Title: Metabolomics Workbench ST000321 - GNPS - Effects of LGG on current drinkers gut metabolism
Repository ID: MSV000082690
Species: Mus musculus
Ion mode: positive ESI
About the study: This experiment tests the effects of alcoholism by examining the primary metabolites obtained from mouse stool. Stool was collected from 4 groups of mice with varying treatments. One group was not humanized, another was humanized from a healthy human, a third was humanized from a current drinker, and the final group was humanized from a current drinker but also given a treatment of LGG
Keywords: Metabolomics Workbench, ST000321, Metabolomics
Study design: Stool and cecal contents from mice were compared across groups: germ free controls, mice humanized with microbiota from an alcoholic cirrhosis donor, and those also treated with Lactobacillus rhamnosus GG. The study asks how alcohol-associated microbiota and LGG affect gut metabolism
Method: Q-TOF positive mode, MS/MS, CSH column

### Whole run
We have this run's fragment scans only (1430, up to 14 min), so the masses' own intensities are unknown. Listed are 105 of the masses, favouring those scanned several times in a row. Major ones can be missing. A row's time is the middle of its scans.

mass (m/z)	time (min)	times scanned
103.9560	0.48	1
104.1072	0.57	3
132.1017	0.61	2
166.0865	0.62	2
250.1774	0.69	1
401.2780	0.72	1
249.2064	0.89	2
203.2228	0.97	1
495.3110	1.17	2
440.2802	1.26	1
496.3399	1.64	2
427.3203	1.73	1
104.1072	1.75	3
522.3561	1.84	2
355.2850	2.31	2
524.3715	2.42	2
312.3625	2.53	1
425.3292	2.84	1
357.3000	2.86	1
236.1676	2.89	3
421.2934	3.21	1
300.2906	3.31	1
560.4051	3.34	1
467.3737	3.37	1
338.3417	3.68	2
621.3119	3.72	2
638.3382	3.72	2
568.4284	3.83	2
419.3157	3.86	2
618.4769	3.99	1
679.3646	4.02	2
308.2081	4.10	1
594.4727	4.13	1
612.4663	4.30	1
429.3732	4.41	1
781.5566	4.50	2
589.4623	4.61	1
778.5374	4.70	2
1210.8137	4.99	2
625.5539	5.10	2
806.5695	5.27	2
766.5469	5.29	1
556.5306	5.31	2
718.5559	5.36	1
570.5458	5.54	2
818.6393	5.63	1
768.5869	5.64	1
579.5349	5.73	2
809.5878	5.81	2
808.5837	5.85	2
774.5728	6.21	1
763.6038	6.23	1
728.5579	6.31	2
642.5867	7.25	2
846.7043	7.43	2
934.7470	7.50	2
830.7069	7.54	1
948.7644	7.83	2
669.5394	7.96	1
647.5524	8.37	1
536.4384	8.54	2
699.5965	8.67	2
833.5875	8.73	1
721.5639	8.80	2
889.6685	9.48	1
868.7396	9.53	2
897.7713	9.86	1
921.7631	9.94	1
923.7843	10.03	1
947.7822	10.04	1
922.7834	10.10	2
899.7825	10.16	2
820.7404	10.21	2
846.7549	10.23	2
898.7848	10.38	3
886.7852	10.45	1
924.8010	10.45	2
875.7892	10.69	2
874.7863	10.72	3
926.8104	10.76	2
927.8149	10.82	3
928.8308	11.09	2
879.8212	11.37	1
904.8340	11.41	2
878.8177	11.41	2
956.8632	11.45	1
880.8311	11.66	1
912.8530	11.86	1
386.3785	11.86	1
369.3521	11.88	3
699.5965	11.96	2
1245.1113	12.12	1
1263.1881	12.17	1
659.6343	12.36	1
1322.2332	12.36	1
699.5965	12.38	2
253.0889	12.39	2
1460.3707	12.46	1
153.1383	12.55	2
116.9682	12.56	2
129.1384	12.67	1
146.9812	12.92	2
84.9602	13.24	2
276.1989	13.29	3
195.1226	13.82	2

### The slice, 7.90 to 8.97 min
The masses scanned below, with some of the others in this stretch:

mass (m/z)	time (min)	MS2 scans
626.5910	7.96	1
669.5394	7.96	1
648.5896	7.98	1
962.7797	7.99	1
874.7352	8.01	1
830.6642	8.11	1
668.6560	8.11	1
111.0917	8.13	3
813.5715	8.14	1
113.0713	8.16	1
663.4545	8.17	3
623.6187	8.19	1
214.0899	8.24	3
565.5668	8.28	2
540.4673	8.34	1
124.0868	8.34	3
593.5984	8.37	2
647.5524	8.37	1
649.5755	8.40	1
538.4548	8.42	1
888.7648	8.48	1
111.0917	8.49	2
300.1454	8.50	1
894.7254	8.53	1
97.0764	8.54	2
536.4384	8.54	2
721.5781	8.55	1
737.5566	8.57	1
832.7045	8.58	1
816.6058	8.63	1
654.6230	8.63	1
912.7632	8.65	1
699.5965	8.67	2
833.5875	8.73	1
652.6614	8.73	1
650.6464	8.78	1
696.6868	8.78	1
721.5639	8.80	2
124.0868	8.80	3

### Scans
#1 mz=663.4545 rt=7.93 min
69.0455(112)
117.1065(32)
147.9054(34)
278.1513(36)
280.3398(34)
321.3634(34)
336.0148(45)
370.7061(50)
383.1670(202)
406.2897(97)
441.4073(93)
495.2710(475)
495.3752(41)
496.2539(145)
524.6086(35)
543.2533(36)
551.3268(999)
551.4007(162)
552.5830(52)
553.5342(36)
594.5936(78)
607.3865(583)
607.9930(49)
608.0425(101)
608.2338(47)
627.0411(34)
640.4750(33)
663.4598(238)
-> Tentatively Tris(2,4-di-tert-butylphenyl)phosphate, CC(C)(C)c1ccc(OP(=O)(Oc2ccc(C(C)(C)C)cc2C(C)(C)C)Oc2ccc(C(C)(C)C)cc2C(C)(C)C)c(C(C)(C)C)c1 or a related isomer (C42H63O4P, [M+H]+). (p = 0.59). Likely class: Organic phosphoric acids and derivatives.
Ranked candidates for C42H63O4P [M+H]+:
- Tris(2,4-di-tert-butylphenyl)phosphate, CC(C)(C)c1ccc(OP(=O)(Oc2ccc(C(C)(C)C)cc2C(C)(C)C)Oc2ccc(C(C)(C)C)cc2C(C)(C)C)c(C(C)(C)C)c1: 0.47
- none of these: 0.53
Assigned peaks:
- 607.3865 C38H56O4P+ (C4H8 lost)
- 551.3268 C34H48O4P+ (C8H16 lost)
- 441.4073 C31H53O+

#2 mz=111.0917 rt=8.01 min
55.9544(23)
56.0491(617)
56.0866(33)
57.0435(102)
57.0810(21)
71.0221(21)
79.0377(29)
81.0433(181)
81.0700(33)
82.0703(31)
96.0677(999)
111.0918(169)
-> Ion formula C6H11N2+; adduct and structure open. (p = 1.00). Likely class: Azoles.
Assigned peaks:
- 111.0918 precursor
- 57.0435 C2H5N2+ (C4H6 lost)
- 56.0491 C3H6N+ (C3H5N lost)

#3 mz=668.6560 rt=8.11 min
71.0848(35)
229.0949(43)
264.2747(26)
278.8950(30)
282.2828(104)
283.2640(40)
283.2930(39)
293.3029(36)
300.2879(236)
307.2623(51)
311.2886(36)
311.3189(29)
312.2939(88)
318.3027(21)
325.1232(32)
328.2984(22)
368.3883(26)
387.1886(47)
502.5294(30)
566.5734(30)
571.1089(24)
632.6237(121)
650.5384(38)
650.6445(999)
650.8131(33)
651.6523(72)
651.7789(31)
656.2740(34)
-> Ion formula C42H86NO4+; adduct and structure open.

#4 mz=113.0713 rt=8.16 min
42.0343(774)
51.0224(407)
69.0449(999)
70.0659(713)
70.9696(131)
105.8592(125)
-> Best ion formula, uncertain: C5H9N2O+. (p = 0.50).
Ranked candidates for C5H8N2O [M+H]+:
- OCCn1ccnc1: 0.11
- none of these: 0.89
Assigned peaks:
- 69.0449 C3H5N2+ (C2H4O lost)
- 51.0224 C4H3+ (CH6N2O lost)
- 42.0343 C2H4N+ (C3H5NO lost)

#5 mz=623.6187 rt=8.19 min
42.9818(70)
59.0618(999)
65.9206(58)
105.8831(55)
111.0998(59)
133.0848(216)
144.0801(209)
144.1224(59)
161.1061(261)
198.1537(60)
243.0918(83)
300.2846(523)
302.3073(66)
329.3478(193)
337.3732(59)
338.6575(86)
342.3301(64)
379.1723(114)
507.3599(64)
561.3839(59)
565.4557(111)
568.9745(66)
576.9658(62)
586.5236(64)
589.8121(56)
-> By mass alone: 161.1061 C10H13N2+, 144.0801 C10H10N+.

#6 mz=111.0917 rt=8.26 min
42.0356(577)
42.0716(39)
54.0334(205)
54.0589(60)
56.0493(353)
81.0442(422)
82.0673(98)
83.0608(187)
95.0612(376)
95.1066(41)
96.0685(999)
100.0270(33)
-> Ion formula C6H11N2+; adduct and structure open. (p = 1.00). Likely class: Azoles.
Assigned peaks:
- 83.0608 C4H7N2+ (C2H4 lost)
- 81.0442 C4H5N2+ (C2H6 lost)
- 56.0493 C3H6N+ (C3H5N lost)
- 54.0334 C3H4N+ (C3H7N lost)

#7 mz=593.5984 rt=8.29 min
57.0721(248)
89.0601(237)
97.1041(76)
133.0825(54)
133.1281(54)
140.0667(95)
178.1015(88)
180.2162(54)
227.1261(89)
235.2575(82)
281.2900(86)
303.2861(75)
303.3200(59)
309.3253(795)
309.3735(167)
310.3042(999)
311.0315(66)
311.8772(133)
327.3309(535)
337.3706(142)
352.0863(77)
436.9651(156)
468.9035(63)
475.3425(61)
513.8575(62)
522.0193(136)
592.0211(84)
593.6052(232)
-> Best ion formula, uncertain: C38H77N2O2+. Much of the strong signal is not assigned to this ion.

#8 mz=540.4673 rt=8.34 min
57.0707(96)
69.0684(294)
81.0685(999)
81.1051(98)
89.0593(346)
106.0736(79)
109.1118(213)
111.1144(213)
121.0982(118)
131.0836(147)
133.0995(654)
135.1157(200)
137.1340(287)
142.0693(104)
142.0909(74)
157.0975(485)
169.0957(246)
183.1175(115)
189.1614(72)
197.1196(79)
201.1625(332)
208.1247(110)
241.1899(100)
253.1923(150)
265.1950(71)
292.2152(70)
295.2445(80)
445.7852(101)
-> By mass alone: 135.1157 C10H15+, 89.0593 C4H9O2+. Commonly read as 89.0593 (polyethylene glycol unit), though other structures fit.

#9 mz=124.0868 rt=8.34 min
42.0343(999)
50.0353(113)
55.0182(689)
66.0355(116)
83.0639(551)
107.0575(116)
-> Ion formula C6H10N3+; adduct and structure open. A better scan would help confirm this.

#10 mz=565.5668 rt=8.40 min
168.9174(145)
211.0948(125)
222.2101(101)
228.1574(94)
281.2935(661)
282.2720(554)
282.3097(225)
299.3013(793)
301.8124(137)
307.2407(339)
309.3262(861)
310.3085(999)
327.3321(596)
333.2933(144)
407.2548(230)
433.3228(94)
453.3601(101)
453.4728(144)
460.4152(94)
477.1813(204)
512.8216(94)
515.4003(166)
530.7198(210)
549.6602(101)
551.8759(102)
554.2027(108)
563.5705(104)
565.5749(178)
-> Likely formula C36H72N2O2 ([M+H]+, ion C36H73N2O2+). Much of the strong signal is not assigned to this ion.

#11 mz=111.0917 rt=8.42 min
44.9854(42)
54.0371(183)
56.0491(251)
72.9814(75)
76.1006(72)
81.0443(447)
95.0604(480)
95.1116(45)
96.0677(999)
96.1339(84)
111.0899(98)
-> Ion formula C6H11N2+; adduct and structure open. (p = 1.00). Likely class: Azoles.
Assigned peaks:
- 111.0899 precursor
- 95.0604 C5H7N2+ (CH4 lost)
- 81.0443 C4H5N2+ (C2H6 lost)
- 56.0491 C3H6N+ (C3H5N lost)

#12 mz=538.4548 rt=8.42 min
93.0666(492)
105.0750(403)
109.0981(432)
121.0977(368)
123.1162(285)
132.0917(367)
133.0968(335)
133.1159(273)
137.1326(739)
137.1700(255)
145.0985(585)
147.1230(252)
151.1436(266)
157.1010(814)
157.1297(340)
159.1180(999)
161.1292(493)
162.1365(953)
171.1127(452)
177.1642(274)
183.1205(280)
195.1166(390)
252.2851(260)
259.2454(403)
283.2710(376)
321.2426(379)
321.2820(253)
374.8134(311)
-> By mass alone: 157.1010 C12H13+, 147.1230 C5H15N4O+, 133.0968 C5H13N2O2+, 123.1162 C9H15+.

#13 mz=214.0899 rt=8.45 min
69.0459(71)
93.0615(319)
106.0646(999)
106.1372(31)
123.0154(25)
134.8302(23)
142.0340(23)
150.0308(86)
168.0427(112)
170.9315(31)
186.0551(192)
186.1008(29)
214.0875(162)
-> Likely formula C10H15NO2S ([M+H]+, ion C10H16NO2S+). (p = 0.93).
Assigned peaks:
- 214.0875 precursor
- 106.0646 C7H8N+ (C3H8O2S lost)

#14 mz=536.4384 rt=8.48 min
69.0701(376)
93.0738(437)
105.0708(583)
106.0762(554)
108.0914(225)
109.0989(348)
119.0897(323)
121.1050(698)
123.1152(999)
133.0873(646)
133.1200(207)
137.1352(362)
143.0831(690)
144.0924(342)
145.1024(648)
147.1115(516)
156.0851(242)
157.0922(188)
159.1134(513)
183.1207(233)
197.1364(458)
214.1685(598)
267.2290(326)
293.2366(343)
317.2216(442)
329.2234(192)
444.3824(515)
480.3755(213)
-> By mass alone: 69.0701 C5H9+.

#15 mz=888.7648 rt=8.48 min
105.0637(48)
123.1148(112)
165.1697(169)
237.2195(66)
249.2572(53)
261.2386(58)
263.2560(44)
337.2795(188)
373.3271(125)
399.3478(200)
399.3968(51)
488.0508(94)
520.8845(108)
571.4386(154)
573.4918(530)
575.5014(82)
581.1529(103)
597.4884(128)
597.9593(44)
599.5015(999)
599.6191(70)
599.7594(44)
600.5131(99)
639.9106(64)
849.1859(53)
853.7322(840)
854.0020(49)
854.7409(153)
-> Best ion formula, uncertain: C55H102NO7+.

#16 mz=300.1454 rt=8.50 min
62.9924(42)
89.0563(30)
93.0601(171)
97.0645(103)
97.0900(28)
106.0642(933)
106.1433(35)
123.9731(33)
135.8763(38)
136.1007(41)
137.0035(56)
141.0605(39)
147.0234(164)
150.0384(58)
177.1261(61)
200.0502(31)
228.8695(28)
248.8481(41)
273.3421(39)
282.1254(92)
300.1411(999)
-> Losses from the precursor: C8H13NO5 to 97.0645. By mass alone: 106.0642 C7H8N+, 97.0645 C6H9O+.

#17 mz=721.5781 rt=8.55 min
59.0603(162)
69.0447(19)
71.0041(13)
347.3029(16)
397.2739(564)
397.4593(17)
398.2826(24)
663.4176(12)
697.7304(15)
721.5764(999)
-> Likely formula C42H82O5S ([M+Na]+, ion C42H82NaO5S+). This ion alone may not settle the call. (p = 0.82)

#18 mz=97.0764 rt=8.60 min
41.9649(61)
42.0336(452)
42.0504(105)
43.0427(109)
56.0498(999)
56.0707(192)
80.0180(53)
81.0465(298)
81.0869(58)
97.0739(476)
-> Ion formula C5H9N2+; adduct and structure open. A better scan would help confirm this. (p = 0.96).
Assigned peaks:
- 56.0498 C3H6N+ (C2H3N lost)
- 42.0336 C2H4N+ (C3H5N lost)

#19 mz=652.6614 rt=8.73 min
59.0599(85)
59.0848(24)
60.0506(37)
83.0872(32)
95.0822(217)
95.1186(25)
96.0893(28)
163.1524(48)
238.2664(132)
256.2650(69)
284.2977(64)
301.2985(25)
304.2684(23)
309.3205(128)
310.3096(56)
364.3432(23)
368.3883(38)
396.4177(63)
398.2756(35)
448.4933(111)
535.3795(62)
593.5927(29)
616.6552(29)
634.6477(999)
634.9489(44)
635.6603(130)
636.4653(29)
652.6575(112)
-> Likely formula C42H85NO3 ([M+H]+, ion C42H86NO3+). (p = 0.81). Likely class: Sphingolipids.
Assigned peaks:
- 652.6575 precursor
- 634.6477 C42H84NO2+ (H2O lost)
- 396.4177 C26H54NO+
- 310.3096 C20H40NO+

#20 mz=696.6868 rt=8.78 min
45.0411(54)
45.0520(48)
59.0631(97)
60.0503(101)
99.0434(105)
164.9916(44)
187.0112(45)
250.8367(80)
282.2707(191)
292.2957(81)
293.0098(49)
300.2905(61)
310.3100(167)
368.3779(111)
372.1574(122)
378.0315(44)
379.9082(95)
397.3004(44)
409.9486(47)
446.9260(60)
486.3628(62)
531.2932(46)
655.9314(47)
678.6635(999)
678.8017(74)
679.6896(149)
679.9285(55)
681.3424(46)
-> Best ion formula, uncertain: C44H90NO4+. Much of the strong signal is not assigned to this ion.

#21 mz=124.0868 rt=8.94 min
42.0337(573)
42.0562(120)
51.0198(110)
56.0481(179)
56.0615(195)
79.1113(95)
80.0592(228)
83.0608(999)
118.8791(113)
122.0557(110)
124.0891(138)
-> Ion formula C6H10N3+; adduct and structure open. (p = 1.00).
Assigned peaks:
- 83.0608 C4H7N2+ (C2H3N lost)
- 42.0337 C2H4N+ (C4H6N2 lost)

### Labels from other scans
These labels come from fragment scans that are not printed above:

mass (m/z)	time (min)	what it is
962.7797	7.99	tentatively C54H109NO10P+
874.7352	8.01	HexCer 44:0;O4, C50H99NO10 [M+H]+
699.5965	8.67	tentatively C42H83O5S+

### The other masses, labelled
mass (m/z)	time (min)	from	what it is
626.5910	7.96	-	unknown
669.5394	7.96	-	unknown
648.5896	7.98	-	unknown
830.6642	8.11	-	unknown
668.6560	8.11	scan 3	probably C42H86NO4+
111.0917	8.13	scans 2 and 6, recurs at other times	C6H11N2+ (perhaps background, or a peak's tail)
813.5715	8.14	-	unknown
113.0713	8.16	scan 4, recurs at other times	tentatively C5H9N2O+ (perhaps background, or a peak's tail)
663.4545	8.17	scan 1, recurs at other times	tentatively Tris(2,4-di-tert-butylphenyl)phosphate or an isomer, C42H63O4P [M+H]+, usually a lab contaminant (perhaps background, or a peak's tail)
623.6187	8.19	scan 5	unknown
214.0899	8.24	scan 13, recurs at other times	probably C10H15NO2S [M+H]+ (perhaps background, or a peak's tail)
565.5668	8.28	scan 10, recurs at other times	probably C36H72N2O2 [M+H]+ (the spectrum may be mixed) (perhaps background, or a peak's tail)
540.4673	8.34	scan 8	unknown
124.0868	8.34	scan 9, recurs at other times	probably C6H10N3+ (perhaps background, or a peak's tail)
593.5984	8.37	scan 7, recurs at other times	tentatively C38H77N2O2+ (the spectrum may be mixed) (perhaps background, or a peak's tail)
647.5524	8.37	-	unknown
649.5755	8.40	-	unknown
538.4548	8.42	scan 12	unknown
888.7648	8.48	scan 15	tentatively C55H102NO7+
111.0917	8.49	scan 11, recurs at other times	C6H11N2+ (perhaps background, or a peak's tail)
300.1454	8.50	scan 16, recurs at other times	unknown (perhaps background, or a peak's tail)
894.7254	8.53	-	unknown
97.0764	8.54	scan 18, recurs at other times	probably C5H9N2+ (perhaps background, or a peak's tail)
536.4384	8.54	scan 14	unknown
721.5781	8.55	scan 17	probably C42H82O5S [M+Na]+
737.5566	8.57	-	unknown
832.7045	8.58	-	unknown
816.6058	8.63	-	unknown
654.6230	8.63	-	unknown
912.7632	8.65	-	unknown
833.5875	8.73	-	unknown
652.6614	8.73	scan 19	probably C42H85NO3 [M+H]+
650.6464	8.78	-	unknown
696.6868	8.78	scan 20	tentatively C44H90NO4+ (the spectrum may be mixed)
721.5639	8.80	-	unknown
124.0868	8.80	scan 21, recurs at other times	C6H10N3+ (perhaps background, or a peak's tail)